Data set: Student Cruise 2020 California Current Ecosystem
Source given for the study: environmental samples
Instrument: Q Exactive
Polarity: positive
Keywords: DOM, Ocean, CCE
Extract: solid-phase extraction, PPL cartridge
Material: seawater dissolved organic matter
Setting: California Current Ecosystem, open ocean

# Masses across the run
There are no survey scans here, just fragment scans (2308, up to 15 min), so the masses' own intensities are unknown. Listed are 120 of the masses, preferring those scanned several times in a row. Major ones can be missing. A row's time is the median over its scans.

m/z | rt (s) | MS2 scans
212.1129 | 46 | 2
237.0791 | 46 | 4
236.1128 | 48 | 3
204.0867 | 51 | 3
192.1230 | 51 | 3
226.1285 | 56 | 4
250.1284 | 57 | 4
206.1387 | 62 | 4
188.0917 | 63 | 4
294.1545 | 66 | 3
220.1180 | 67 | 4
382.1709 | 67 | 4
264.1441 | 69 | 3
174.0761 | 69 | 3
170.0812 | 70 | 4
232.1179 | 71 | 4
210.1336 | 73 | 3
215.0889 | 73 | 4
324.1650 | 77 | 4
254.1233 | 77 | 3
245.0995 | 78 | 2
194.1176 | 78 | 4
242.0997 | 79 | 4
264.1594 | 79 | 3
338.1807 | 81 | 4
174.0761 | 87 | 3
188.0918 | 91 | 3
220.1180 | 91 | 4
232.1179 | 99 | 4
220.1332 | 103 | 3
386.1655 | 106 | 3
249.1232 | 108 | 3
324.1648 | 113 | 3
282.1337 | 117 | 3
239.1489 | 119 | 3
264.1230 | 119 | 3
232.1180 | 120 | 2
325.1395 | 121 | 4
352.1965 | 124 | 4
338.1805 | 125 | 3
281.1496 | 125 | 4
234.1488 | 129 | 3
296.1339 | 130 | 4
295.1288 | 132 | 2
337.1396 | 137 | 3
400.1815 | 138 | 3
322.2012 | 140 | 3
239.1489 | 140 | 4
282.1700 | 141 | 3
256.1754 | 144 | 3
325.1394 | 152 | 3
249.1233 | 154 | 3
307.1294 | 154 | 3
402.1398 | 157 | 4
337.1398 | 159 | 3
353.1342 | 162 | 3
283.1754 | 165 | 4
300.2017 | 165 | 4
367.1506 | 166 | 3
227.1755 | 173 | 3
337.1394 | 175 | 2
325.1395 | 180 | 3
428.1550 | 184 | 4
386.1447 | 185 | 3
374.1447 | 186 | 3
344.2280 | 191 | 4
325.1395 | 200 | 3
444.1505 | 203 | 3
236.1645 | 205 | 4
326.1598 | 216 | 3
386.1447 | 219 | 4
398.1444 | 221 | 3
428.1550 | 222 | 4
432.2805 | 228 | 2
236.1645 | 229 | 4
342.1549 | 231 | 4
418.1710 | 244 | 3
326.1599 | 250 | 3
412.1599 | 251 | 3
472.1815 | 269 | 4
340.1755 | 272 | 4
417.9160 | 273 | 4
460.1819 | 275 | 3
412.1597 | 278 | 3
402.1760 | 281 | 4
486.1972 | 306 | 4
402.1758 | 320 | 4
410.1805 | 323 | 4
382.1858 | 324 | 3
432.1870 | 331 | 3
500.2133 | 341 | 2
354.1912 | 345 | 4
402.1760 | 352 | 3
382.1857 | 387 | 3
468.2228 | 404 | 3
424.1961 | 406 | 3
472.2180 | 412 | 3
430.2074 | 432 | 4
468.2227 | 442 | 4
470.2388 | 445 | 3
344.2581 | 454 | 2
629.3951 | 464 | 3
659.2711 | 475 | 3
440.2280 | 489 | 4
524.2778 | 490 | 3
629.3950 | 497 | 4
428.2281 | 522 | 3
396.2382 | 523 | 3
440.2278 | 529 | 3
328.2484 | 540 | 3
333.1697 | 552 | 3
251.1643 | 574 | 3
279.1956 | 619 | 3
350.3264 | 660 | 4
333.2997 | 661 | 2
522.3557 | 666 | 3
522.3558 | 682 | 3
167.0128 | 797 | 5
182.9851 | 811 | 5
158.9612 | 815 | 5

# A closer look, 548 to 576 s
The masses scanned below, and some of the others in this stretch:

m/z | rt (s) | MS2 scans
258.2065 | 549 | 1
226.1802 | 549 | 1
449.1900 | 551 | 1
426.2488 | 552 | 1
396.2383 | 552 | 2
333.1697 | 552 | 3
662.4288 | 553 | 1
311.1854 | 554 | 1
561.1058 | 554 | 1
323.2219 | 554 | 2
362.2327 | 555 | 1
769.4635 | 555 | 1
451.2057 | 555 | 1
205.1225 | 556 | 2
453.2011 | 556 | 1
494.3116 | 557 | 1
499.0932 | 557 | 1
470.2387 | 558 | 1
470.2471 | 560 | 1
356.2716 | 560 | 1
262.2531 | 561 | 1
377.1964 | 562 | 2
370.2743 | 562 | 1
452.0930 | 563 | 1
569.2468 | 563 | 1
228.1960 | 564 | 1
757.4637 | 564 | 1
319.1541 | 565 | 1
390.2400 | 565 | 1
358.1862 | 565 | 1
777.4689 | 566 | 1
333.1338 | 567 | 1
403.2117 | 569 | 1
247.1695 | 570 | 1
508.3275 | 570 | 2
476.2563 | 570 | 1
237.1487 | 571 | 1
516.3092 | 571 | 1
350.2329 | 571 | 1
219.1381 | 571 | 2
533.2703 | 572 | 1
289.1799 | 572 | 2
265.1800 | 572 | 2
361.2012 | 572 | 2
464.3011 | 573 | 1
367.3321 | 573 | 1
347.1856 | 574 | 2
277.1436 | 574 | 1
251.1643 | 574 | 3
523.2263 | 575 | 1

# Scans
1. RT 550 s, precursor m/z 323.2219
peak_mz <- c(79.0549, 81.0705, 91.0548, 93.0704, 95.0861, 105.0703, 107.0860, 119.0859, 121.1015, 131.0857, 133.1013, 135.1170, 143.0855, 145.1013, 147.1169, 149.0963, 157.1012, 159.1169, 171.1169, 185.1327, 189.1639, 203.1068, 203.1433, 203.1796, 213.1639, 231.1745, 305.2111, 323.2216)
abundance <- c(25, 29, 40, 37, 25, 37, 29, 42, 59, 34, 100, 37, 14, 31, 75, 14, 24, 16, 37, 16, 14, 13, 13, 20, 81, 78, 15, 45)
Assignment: Level 3: related to the [M+H]+ ion of Dehydroepiandrosterone, CC12CCC3C(CC=C4CC(O)CCC43C)C1CCC2=O, with +H2O2 (+34.0055 Da). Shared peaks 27, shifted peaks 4. Likely C19H30O4, observed as [M+H]+. The link is tentative.
Peak assignments:
- 79.0549: C6H7+
- 81.0705: C6H9+
- 91.0548: C7H7+
- 93.0704: C7H9+
- 95.0861: C7H11+
- 105.0703: C8H9+
- 107.0860: C8H11+
- 119.0859: C9H11+
- 121.1015: C9H13+
- 131.0857: C10H11+
- 133.1013: C10H13+
- 135.1170: C10H15+
- 143.0855: C11H11+
- 145.1013: C11H13+
- 147.1169: C11H15+
- 157.1012: C12H13+
- 159.1169: C12H15+
- 171.1169: C13H15+
- 213.1639: C16H21+
- 231.1745: C16H23O+ loss of C3H8O3
- 323.2216: C19H31O4+ (precursor)

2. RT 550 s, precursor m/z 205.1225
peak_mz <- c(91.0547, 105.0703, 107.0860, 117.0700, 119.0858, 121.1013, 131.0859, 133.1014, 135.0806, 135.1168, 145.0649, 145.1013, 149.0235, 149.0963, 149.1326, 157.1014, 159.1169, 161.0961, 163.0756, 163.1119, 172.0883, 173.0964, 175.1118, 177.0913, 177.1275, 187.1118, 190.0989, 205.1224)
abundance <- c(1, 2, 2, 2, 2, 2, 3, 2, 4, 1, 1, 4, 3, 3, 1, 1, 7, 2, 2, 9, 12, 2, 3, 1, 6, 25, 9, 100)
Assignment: Ion formula C13H17O2+; adduct and structure open. (p = 1.00).
Peak assignments:
- 91.0547: C7H7+
- 105.0703: C8H9+
- 107.0860: C8H11+ loss of C5H6O2
- 117.0700: C9H9+ loss of C4H8O2
- 119.0858: C9H11+ loss of C4H6O2
- 121.1013: C9H13+ loss of C4H4O2
- 131.0859: C10H11+ loss of C3H6O2
- 133.1014: C10H13+ loss of C3H4O2
- 135.0806: C9H11O+ loss of C4H6O
- 135.1168: C10H15+ loss of C3H2O2
- 145.0649: C10H9O+ loss of C3H8O
- 145.1013: C11H13+ loss of C2H4O2
- 149.0963: C10H13O+ loss of C3H4O
- 149.1326: C11H17+ loss of C2O2
- 157.1014: C12H13+ loss of CH4O2
- 159.1169: C12H15+ loss of CH2O2
- 161.0961: C11H13O+ loss of C2H4O
- 163.0756: C10H11O2+ loss of C3H6
- 163.1119: C11H15O+ loss of C2H2O
- 172.0883: C12H12O+•
- 173.0964: C12H13O+ loss of CH4O
- 175.1118: C12H15O+ loss of CH2O
- 177.0913: C11H13O2+ loss of C2H4
- 177.1275: C12H17O+ loss of CO
- 187.1118: C13H15O+ loss of H2O
- 190.0989: C12H14O2+•
- 205.1224: C13H17O2+ (precursor)

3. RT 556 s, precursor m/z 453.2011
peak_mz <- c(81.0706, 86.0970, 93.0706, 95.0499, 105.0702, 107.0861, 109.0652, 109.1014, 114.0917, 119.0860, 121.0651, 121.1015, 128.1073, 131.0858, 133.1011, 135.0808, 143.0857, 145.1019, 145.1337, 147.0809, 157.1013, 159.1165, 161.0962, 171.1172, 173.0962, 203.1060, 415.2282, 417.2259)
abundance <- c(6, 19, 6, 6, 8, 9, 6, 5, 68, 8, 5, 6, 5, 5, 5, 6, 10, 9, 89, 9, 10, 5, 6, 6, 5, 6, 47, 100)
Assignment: Losses from the precursor: HCl to 417.2259. Fragments with one fitting formula: 173.0962 C12H13O+, 171.1172 C13H15+, 161.0962 C11H13O+, 157.1013 C12H13+, 145.1337 C7H17N2O+, 145.1019 C11H13+, 143.0857 C11H11+, 135.0808 C9H11O+, 133.1011 C10H13+, 131.0858 C10H11+, 121.1015 C9H13+, 121.0651 C8H9O+, 119.0860 C9H11+, 114.0917 C6H12NO+, 109.1014 C8H13+, 109.0652 C7H9O+, 107.0861 C8H11+, 105.0702 C8H9+, 95.0499 C6H7O+, 93.0706 C7H9+, 86.0970 C5H12N+, 81.0706 C6H9+.

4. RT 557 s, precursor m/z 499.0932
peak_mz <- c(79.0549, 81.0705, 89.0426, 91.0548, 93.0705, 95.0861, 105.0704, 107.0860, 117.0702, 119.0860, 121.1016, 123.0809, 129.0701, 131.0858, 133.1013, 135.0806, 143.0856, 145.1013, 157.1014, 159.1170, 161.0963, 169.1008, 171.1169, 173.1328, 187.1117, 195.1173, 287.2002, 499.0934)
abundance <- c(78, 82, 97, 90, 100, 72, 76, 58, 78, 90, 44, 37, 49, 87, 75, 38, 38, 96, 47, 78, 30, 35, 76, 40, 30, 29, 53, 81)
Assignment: Fragments with one fitting formula: 173.1328 C13H17+, 171.1169 C13H15+, 161.0963 C11H13O+, 159.1170 C12H15+, 157.1014 C12H13+, 145.1013 C11H13+, 143.0856 C11H11+, 135.0806 C9H11O+, 133.1013 C10H13+, 131.0858 C10H11+, 129.0701 C10H9+, 123.0809 C8H11O+, 121.1016 C9H13+, 119.0860 C9H11+, 117.0702 C9H9+, 107.0860 C8H11+, 105.0704 C8H9+, 95.0861 C7H11+, 93.0705 C7H9+, 91.0548 C7H7+, 81.0705 C6H9+, 79.0549 C6H7+. Commonly read as 91.0548 (benzyl or tropylium), though other structures fit.

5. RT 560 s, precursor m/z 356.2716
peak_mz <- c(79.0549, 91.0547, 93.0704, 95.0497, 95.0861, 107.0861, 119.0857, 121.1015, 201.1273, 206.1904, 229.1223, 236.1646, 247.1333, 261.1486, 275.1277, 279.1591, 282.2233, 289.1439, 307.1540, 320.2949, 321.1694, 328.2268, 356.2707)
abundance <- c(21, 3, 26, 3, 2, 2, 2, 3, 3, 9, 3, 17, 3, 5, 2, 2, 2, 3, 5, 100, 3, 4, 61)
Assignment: Losses from the precursor: HCl to 320.2949. Fragments with one fitting formula: 93.0704 C7H9+, 79.0549 C6H7+.

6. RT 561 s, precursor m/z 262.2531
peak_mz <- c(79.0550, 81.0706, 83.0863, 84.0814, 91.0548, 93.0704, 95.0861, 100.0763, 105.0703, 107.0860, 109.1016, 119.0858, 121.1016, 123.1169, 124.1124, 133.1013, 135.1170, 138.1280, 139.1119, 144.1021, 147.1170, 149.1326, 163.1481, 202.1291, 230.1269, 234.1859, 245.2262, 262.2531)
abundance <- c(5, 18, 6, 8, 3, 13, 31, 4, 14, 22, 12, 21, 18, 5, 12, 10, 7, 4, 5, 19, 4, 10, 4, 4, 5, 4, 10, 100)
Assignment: Ion formula C18H32N+; adduct and structure open. (p = 1.00).
Peak assignments:
- 79.0550: C6H7+
- 81.0706: C6H9+
- 83.0863: C6H11+
- 84.0814: C5H10N+
- 91.0548: C7H7+
- 93.0704: C7H9+
- 95.0861: C7H11+
- 105.0703: C8H9+
- 107.0860: C8H11+
- 109.1016: C8H13+
- 119.0858: C9H11+
- 121.1016: C9H13+
- 123.1169: C9H15+
- 124.1124: C8H14N+
- 133.1013: C10H13+
- 135.1170: C10H15+
- 138.1280: C9H16N+
- 147.1170: C11H15+
- 149.1326: C11H17+
- 163.1481: C12H19+ loss of C6H13N
- 245.2262: C18H29+ loss of NH3
- 262.2531: C18H32N+ (precursor)

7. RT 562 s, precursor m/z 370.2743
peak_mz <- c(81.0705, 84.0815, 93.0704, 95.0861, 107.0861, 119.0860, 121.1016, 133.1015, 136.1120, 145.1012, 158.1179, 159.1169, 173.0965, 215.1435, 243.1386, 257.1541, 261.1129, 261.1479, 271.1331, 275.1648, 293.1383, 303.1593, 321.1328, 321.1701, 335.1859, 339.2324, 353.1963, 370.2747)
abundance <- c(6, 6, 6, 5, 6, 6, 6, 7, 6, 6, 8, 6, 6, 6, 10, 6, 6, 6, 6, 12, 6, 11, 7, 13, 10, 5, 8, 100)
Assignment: Tentative composition C24H36NO2+. This scan alone may not settle the call. (p = 0.76).
Peak assignments:
- 81.0705: C6H9+
- 84.0815: C5H10N+
- 93.0704: C7H9+
- 95.0861: C7H11+
- 107.0861: C8H11+
- 119.0860: C9H11+
- 121.1016: C9H13+
- 133.1015: C10H13+
- 136.1120: C9H14N+
- 145.1012: C11H13+
- 158.1179: C8H16NO2+
- 159.1169: C12H15+
- 173.0965: C12H13O+
- 215.1435: C15H19O+
- 243.1386: C16H19O2+
- 257.1541: C17H21O2+
- 339.2324: C23H31O2+ loss of CH5N
- 370.2747: C24H36NO2+ (precursor)

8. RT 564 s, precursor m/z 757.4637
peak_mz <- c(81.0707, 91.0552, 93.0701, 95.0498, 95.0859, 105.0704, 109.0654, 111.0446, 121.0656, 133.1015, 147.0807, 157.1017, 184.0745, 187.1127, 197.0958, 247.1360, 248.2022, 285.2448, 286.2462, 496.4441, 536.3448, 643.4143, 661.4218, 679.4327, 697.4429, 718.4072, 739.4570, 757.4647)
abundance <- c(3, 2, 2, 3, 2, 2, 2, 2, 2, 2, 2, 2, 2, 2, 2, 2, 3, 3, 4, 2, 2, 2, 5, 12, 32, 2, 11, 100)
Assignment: Likely formula C42H64N2O10 ([M+H]+, ion C42H65N2O10+). (p = 0.72).
Peak assignments:
- 81.0707: C6H9+
- 91.0552: C7H7+
- 93.0701: C7H9+
- 95.0498: C6H7O+
- 95.0859: C7H11+
- 105.0704: C8H9+
- 109.0654: C7H9O+
- 111.0446: C6H7O2+
- 121.0656: C8H9O+
- 133.1015: C10H13+
- 147.0807: C10H11O+
- 157.1017: C12H13+
- 187.1127: C13H15O+
- 197.0958: C14H13O+
- 248.2022: C16H26NO+
- 536.3448: C26H50NO10+
- 643.4143: C40H55N2O5+
- 661.4218: C40H57N2O6+
- 679.4327: C40H59N2O7+ loss of C2H6O3
- 697.4429: C40H61N2O8+ loss of C2H4O2
- 739.4570: C42H63N2O9+ loss of H2O
- 757.4647: C42H65N2O10+ (precursor)

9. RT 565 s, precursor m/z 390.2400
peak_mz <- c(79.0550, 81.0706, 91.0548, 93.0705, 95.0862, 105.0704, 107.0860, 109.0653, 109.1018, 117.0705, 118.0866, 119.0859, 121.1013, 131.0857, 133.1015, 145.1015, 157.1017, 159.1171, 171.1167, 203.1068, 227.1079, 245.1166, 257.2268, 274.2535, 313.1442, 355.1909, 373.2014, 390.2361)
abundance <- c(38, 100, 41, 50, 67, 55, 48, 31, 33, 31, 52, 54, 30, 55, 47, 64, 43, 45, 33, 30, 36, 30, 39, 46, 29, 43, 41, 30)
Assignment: Fragments with one fitting formula: 159.1171 C12H15+, 157.1017 C12H13+, 145.1015 C11H13+, 133.1015 C10H13+, 131.0857 C10H11+, 121.1013 C9H13+, 119.0859 C9H11+, 118.0866 C5H12NO2+, 117.0705 C9H9+, 109.1018 C8H13+, 109.0653 C7H9O+, 107.0860 C8H11+, 105.0704 C8H9+, 95.0862 C7H11+, 93.0705 C7H9+, 91.0548 C7H7+, 81.0706 C6H9+, 79.0550 C6H7+. Commonly read as 91.0548 (benzyl or tropylium), though other structures fit.

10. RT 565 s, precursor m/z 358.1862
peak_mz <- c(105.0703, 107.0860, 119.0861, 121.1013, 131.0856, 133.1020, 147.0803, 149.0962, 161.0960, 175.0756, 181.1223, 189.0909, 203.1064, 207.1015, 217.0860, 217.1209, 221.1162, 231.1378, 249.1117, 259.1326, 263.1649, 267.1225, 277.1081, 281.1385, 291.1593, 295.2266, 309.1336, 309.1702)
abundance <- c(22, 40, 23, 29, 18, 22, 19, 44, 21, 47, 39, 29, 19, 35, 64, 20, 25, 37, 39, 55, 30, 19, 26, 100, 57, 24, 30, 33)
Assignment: Likely formula C17H24O7 ([M+NH4]+, ion C17H28NO7+). (p = 0.94).
Peak assignments:
- 105.0703: C8H9+
- 107.0860: C8H11+
- 119.0861: C9H11+
- 121.1013: C9H13+
- 131.0856: C10H11+
- 133.1020: C10H13+
- 147.0803: C10H11O+
- 149.0962: C10H13O+
- 161.0960: C11H13O+
- 175.0756: C11H11O2+
- 181.1223: C11H17O2+
- 189.0909: C12H13O2+
- 207.1015: C12H15O3+
- 231.1378: C15H19O2+
- 263.1649: C16H23O3+ loss of CH5NO4
- 277.1081: C15H17O5+
- 281.1385: C15H21O5+ loss of C2H7NO2
- 309.1336: C16H21O6+

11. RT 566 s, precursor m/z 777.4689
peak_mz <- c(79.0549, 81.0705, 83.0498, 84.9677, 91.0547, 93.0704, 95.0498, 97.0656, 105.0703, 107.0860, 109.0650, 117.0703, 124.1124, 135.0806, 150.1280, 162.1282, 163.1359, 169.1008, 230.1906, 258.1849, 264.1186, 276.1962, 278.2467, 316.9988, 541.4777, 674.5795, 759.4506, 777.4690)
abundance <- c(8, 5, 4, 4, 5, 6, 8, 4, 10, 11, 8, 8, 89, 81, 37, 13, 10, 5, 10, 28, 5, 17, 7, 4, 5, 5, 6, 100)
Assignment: Fragments with one fitting formula: 162.1282 C11H16N+, 150.1280 C10H16N+, 135.0806 C9H11O+, 124.1124 C8H14N+, 117.0703 C9H9+, 109.0650 C7H9O+, 107.0860 C8H11+, 105.0703 C8H9+, 95.0498 C6H7O+, 93.0704 C7H9+, 91.0547 C7H7+, 81.0705 C6H9+, 79.0549 C6H7+.

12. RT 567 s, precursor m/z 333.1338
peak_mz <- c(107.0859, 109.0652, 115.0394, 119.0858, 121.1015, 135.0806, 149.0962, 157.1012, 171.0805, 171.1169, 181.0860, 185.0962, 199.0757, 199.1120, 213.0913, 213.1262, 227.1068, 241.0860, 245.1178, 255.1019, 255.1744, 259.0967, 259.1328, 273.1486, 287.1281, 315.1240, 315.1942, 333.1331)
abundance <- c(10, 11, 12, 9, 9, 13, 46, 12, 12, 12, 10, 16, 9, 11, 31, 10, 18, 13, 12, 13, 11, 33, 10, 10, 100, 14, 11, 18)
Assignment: Likely formula C18H20O6 ([M+H]+, ion C18H21O6+). (p = 0.86).
Peak assignments:
- 107.0859: C8H11+
- 109.0652: C7H9O+
- 115.0394: C5H7O3+
- 119.0858: C9H11+
- 121.1015: C9H13+
- 135.0806: C9H11O+
- 149.0962: C10H13O+
- 157.1012: C12H13+
- 171.0805: C12H11O+
- 171.1169: C13H15+
- 181.0860: C10H13O3+
- 185.0962: C13H13O+
- 199.0757: C13H11O2+
- 199.1120: C14H15O+
- 213.0913: C14H13O2+
- 227.1068: C15H15O2+
- 241.0860: C15H13O3+ loss of C3H8O3
- 245.1178: C15H17O3+ loss of C3H4O3
- 255.1019: C16H15O3+ loss of C2H6O3
- 259.0967: C15H15O4+ loss of C3H6O2
- 259.1328: C16H19O3+ loss of C2H2O3
- 287.1281: C17H19O4+ loss of CH2O2
- 315.1240: C18H19O5+ loss of H2O
- 333.1331: C18H21O6+ (precursor)

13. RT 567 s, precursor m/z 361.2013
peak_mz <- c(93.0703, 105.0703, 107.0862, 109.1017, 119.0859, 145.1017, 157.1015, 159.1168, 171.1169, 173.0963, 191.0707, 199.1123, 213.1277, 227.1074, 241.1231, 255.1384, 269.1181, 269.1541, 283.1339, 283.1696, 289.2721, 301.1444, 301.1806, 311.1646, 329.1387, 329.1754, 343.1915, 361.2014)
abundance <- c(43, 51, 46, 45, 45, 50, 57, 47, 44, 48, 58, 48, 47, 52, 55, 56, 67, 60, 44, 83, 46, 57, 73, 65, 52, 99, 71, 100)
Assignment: Ion formula C21H29O5+; adduct and structure open. (p = 0.99).
Peak assignments:
- 93.0703: C7H9+
- 105.0703: C8H9+
- 107.0862: C8H11+
- 109.1017: C8H13+
- 119.0859: C9H11+
- 145.1017: C11H13+
- 157.1015: C12H13+
- 159.1168: C12H15+
- 171.1169: C13H15+
- 173.0963: C12H13O+
- 191.0707: C11H11O3+
- 199.1123: C14H15O+
- 213.1277: C15H17O+
- 227.1074: C15H15O2+
- 241.1231: C16H17O2+
- 255.1384: C17H19O2+
- 269.1541: C18H21O2+ loss of C3H8O3
- 283.1339: C18H19O3+
- 283.1696: C19H23O2+ loss of C2H6O3
- 301.1444: C18H21O4+ loss of C3H8O
- 301.1806: C19H25O3+ loss of C2H4O2
- 311.1646: C20H23O3+
- 329.1754: C20H25O4+ loss of CH4O
- 343.1915: C21H27O4+ loss of H2O
- 361.2014: C21H29O5+ (precursor)

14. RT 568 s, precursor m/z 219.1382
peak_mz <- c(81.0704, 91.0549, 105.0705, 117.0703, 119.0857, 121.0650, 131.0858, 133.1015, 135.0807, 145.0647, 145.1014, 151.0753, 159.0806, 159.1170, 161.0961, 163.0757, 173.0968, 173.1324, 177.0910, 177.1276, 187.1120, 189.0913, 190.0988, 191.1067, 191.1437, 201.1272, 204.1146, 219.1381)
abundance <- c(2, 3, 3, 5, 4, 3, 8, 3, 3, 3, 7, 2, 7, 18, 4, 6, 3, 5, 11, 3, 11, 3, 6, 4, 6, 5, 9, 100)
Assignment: Ion formula C14H19O2+; adduct and structure open. (p = 1.00).
Peak assignments:
- 81.0704: C6H9+
- 91.0549: C7H7+
- 105.0705: C8H9+
- 117.0703: C9H9+
- 119.0857: C9H11+
- 121.0650: C8H9O+ loss of C6H10O
- 131.0858: C10H11+ loss of C4H8O2
- 133.1015: C10H13+ loss of C4H6O2
- 135.0807: C9H11O+ loss of C5H8O
- 145.0647: C10H9O+ loss of C4H10O
- 145.1014: C11H13+ loss of C3H6O2
- 151.0753: C9H11O2+ loss of C5H8
- 159.0806: C11H11O+ loss of C3H8O
- 159.1170: C12H15+ loss of C2H4O2
- 161.0961: C11H13O+ loss of C3H6O
- 163.0757: C10H11O2+ loss of C4H8
- 173.0968: C12H13O+ loss of C2H6O
- 173.1324: C13H17+ loss of CH2O2
- 177.0910: C11H13O2+ loss of C3H6
- 177.1276: C12H17O+ loss of C2H2O
- 187.1120: C13H15O+ loss of CH4O
- 189.0913: C12H13O2+ loss of C2H6
- 190.0988: C12H14O2+•
- 191.1067: C12H15O2+ loss of C2H4
- 191.1437: C13H19O+ loss of CO
- 201.1272: C14H17O+ loss of H2O
- 204.1146: C13H16O2+•
- 219.1381: C14H19O2+ (precursor)

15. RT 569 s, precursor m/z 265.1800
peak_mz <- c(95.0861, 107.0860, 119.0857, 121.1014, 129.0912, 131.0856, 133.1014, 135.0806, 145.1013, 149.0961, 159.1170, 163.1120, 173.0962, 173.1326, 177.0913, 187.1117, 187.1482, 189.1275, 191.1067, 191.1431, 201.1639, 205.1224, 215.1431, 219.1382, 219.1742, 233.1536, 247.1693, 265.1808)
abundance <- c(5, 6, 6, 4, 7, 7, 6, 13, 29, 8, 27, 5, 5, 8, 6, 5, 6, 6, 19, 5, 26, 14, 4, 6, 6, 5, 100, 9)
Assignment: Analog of parthenolide (C=C1C(=O)OC2C1CCC(C)=CCCC1(C)OC21); mass difference +16.0313, +CH4. (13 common, 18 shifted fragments) So [M+H]+ of C16H24O3. The formula is firmer than the structure.
Peak assignments:
- 95.0861: C7H11+
- 107.0860: C8H11+
- 119.0857: C9H11+
- 121.1014: C9H13+
- 131.0856: C10H11+
- 133.1014: C10H13+
- 145.1013: C11H13+
- 149.0961: C10H13O+
- 159.1170: C12H15+
- 163.1120: C11H15O+
- 173.1326: C13H17+ loss of C3H8O3
- 187.1117: C13H15O+
- 187.1482: C14H19+ loss of C2H6O3
- 189.1275: C13H17O+ loss of C3H8O2
- 191.1067: C12H15O2+ loss of C4H10O
- 191.1431: C13H19O+ loss of C3H6O2
- 201.1639: C15H21+ loss of CH2O2 + H2O
- 205.1224: C13H17O2+ loss of C3H8O
- 219.1382: C14H19O2+ loss of C2H6O
- 219.1742: C15H23O+ loss of CH2O2
- 247.1693: C16H23O2+ loss of H2O
- 265.1808: C16H25O3+ (precursor)

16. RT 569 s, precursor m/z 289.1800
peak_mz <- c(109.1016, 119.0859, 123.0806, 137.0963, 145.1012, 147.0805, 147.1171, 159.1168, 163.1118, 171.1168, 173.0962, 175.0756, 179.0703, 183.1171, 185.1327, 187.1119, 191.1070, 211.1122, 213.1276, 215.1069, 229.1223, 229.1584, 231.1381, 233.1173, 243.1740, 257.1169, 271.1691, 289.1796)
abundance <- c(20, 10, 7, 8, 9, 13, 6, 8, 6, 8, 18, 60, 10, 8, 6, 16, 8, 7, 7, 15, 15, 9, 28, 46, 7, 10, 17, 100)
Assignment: Ion formula C18H25O3+; adduct and structure open. (p = 1.00).
Peak assignments:
- 109.1016: C8H13+
- 119.0859: C9H11+
- 123.0806: C8H11O+
- 137.0963: C9H13O+
- 145.1012: C11H13+
- 147.0805: C10H11O+
- 147.1171: C11H15+
- 159.1168: C12H15+
- 163.1118: C11H15O+
- 171.1168: C13H15+
- 173.0962: C12H13O+
- 175.0756: C11H11O2+
- 179.0703: C10H11O3+
- 183.1171: C14H15+
- 185.1327: C14H17+
- 187.1119: C13H15O+
- 191.1070: C12H15O2+ loss of C6H10O
- 211.1122: C15H15O+
- 213.1276: C15H17O+ loss of C3H8O2
- 215.1069: C14H15O2+ loss of C4H10O
- 229.1223: C15H17O2+ loss of C3H8O
- 231.1381: C15H19O2+ loss of C3H6O
- 233.1173: C14H17O3+ loss of C4H8
- 289.1796: C18H25O3+ (precursor)
Chance of each structure for C18H24O3 [M+H]+:
- 11% CC(=O)C=CC=C(C)C=CC1=C(C)C(=O)C(O)CC1(C)C
- 89% not listed

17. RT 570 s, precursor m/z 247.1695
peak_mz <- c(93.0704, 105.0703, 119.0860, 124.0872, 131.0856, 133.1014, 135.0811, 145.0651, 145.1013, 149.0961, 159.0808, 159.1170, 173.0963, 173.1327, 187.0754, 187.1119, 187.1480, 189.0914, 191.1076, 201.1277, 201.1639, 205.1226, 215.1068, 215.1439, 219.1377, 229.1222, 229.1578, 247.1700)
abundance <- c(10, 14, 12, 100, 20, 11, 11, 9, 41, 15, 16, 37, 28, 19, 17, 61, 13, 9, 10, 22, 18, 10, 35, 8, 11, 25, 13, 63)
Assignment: Appears at about the same time as scan 15, and together they fit one molecule, C16H24O3, as [M+H]+ there and [M+H-H2O]+ here. The ion is then C16H23O2+.
Peak assignments:
- 93.0704: C7H9+
- 105.0703: C8H9+
- 119.0860: C9H11+
- 131.0856: C10H11+
- 133.1014: C10H13+
- 135.0811: C9H11O+
- 145.0651: C10H9O+
- 145.1013: C11H13+
- 149.0961: C10H13O+ loss of C6H10O
- 159.0808: C11H11O+ loss of C5H12O
- 159.1170: C12H15+ loss of C4H8O2
- 173.0963: C12H13O+ loss of C4H10O
- 173.1327: C13H17+ loss of C3H6O2
- 187.1119: C13H15O+ loss of C3H8O
- 187.1480: C14H19+ loss of C2H4O2
- 189.0914: C12H13O2+ loss of C4H10
- 191.1076: C12H15O2+ loss of C4H8
- 201.1277: C14H17O+ loss of C2H6O
- 201.1639: C15H21+ loss of CH2O2
- 205.1226: C13H17O2+ loss of C3H6
- 215.1439: C15H19O+ loss of CH4O
- 219.1377: C14H19O2+ loss of C2H4
- 247.1700: C16H23O2+ (precursor)

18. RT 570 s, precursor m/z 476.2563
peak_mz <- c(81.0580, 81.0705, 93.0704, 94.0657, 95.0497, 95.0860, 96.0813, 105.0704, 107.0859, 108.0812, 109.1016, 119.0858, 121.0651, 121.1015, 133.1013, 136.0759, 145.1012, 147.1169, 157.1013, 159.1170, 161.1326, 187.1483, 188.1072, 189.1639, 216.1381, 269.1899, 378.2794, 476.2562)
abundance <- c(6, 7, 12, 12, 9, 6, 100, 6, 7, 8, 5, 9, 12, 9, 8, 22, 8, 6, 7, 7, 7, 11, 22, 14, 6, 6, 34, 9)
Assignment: Fragments with one fitting formula: 161.1326 C12H17+, 159.1170 C12H15+, 157.1013 C12H13+, 147.1169 C11H15+, 145.1012 C11H13+, 136.0759 C8H10NO+, 133.1013 C10H13+, 121.1015 C9H13+, 121.0651 C8H9O+, 119.0858 C9H11+, 109.1016 C8H13+, 108.0812 C7H10N+, 107.0859 C8H11+, 105.0704 C8H9+, 96.0813 C6H10N+, 95.0860 C7H11+, 95.0497 C6H7O+, 94.0657 C6H8N+, 93.0704 C7H9+, 81.0705 C6H9+. Commonly read as 136.0759 (tyrosine immonium), though other structures fit. Tentative formulas, best first: C26H39NO5P+, score 0.34.

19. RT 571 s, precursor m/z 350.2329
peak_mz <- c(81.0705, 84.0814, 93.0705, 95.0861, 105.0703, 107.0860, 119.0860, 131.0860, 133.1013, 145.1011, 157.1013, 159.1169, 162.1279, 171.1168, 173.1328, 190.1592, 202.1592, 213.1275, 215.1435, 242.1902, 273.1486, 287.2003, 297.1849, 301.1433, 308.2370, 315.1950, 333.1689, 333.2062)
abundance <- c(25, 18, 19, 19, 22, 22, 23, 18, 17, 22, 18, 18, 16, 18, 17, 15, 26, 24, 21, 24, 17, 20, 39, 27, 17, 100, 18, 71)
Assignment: Ion formula C20H32NO4+; adduct and structure open. (p = 1.00).
Peak assignments:
- 81.0705: C6H9+
- 93.0705: C7H9+
- 95.0861: C7H11+
- 105.0703: C8H9+
- 107.0860: C8H11+
- 119.0860: C9H11+
- 131.0860: C10H11+
- 133.1013: C10H13+
- 145.1011: C11H13+
- 157.1013: C12H13+
- 159.1169: C12H15+
- 162.1279: C11H16N+
- 171.1168: C13H15+
- 173.1328: C13H17+
- 190.1592: C13H20N+
- 202.1592: C14H20N+
- 215.1435: C15H19O+
- 242.1902: C17H24N+
- 273.1486: C17H21O3+
- 333.2062: C20H29O4+ loss of NH3

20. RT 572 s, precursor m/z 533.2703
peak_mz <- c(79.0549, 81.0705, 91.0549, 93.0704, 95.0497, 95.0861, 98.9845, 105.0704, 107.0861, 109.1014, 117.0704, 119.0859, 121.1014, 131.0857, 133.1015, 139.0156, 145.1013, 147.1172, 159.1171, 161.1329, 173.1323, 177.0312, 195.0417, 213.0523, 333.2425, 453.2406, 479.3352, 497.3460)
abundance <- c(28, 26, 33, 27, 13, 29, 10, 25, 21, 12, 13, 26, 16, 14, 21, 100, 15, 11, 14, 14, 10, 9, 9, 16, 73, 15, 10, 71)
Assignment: Fragments with one fitting formula: 161.1329 C12H17+, 159.1171 C12H15+, 147.1172 C11H15+, 145.1013 C11H13+, 133.1015 C10H13+, 131.0857 C10H11+, 121.1014 C9H13+, 119.0859 C9H11+, 117.0704 C9H9+, 109.1014 C8H13+, 107.0861 C8H11+, 105.0704 C8H9+, 95.0861 C7H11+, 95.0497 C6H7O+, 93.0704 C7H9+, 91.0549 C7H7+, 81.0705 C6H9+, 79.0549 C6H7+. Commonly read as 91.0549 (benzyl or tropylium), though other structures fit.

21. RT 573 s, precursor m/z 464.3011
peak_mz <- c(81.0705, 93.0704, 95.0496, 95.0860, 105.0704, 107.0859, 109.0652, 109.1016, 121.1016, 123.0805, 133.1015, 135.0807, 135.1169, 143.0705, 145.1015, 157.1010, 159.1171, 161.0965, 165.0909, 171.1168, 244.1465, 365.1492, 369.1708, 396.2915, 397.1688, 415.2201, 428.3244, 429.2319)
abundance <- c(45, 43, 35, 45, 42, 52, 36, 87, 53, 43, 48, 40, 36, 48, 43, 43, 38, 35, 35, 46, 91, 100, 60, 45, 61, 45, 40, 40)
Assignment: Ion formula C26H42NO6+; adduct and structure open. (p = 0.99).
Peak assignments:
- 81.0705: C6H9+
- 93.0704: C7H9+
- 95.0496: C6H7O+
- 95.0860: C7H11+
- 105.0704: C8H9+
- 107.0859: C8H11+
- 109.0652: C7H9O+
- 109.1016: C8H13+
- 121.1016: C9H13+
- 123.0805: C8H11O+
- 133.1015: C10H13+
- 135.0807: C9H11O+
- 135.1169: C10H15+
- 143.0705: C7H11O3+
- 145.1015: C11H13+
- 157.1010: C12H13+
- 159.1171: C12H15+
- 161.0965: C11H13O+
- 165.0909: C10H13O2+
- 171.1168: C13H15+
- 244.1465: C16H20O2+•

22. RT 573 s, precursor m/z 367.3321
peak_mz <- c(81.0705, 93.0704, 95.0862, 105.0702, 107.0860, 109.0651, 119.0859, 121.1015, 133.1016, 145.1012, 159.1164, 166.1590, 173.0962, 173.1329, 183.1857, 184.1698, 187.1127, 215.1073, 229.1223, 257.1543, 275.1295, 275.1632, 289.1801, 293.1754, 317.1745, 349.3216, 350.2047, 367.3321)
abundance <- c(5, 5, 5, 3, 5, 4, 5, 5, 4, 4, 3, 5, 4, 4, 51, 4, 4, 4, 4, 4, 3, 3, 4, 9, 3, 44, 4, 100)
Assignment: Tentative composition C22H43N2O2+. This scan alone may not settle the call. (p = 0.88).
Peak assignments:
- 81.0705: C6H9+
- 93.0704: C7H9+
- 95.0862: C7H11+
- 105.0702: C8H9+
- 107.0860: C8H11+
- 109.0651: C7H9O+
- 119.0859: C9H11+
- 121.1015: C9H13+
- 133.1016: C10H13+
- 145.1012: C11H13+
- 159.1164: C12H15+
- 166.1590: C11H20N+
- 173.0962: C12H13O+
- 173.1329: C13H17+
- 183.1857: C11H23N2+
- 184.1698: C11H22NO+
- 187.1127: C13H15O+
- 349.3216: C22H41N2O+ loss of H2O
- 367.3321: C22H43N2O2+ (precursor)

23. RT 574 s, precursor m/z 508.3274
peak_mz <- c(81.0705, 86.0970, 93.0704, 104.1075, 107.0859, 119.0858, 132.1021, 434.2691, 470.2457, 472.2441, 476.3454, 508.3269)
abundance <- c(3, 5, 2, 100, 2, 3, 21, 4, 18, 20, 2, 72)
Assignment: [M+H]+ of C28H45NO7; a weak lead is CCC=CCC=CCC=CCC=CCC=CCC(=O)OCC(O)COC(OCC[N+](C)(C)C)C(=O)[O-] or something close to it. This scan alone may not settle the call. (p = 0.66).
Peak assignments:
- 86.0970: C5H12N+
- 104.1075: C5H14NO+
- 132.1021: C6H14NO2+
- 508.3269: C28H46NO7+ (precursor)

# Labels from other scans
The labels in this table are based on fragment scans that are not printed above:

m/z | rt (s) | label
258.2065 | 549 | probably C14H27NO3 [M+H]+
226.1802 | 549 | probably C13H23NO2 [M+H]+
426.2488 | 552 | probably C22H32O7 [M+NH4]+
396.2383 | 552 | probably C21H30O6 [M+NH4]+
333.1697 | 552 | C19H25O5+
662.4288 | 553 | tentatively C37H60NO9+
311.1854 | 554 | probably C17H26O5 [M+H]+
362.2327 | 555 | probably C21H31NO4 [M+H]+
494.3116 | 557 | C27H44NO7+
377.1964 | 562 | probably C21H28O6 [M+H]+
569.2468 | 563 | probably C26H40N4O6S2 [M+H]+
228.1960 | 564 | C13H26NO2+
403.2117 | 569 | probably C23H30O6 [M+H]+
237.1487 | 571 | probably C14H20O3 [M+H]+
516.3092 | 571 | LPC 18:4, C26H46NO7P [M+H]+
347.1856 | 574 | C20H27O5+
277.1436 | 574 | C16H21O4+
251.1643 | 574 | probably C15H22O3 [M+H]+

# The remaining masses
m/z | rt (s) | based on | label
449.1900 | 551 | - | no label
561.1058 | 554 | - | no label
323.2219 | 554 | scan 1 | probably C19H30O4 [M+H]+
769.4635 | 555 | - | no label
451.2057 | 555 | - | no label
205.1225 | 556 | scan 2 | C13H17O2+
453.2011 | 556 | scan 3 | no label
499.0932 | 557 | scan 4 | no label
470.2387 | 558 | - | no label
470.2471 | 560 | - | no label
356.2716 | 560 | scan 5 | no label
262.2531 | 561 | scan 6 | C18H32N+
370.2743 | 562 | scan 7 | tentatively C24H36NO2+
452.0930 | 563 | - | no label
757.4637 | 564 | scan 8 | probably C42H64N2O10 [M+H]+
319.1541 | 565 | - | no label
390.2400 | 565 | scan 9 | no label
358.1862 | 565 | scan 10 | probably C17H24O7 [M+NH4]+
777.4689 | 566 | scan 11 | no label
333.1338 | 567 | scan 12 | probably C18H20O6 [M+H]+
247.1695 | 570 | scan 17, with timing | probably [M+H-H2O]+ of the molecule that gives 265.1800 (C16H24O3)
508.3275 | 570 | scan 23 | tentatively CCC=CCC=CCC=CCC=CCC=CCC(=O)OCC(O)COC(OCC[N+](C)(C)C)C(=O)[O-] or an isomer, C28H45NO7 [M+H]+
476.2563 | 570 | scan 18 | no label
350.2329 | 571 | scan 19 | C20H32NO4+
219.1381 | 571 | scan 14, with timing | probably [M+H-H2O]+ of the molecule that gives 237.1487 (C14H20O3)
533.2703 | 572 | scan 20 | no label
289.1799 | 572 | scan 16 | C18H25O3+
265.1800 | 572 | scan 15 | probably C16H24O3 [M+H]+
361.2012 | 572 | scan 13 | C21H29O5+
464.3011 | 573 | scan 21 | C26H42NO6+
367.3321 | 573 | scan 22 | tentatively C22H43N2O2+
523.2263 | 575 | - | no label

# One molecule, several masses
- At 571 s, 2 masses probably come from one molecule, C14H20O3: 237.1487 [M+H]+ and 219.1381 [M+H-H2O]+.
- At 572 s, 2 masses probably come from one molecule, C16H24O3: 265.1800 [M+H]+ and 247.1695 [M+H-H2O]+.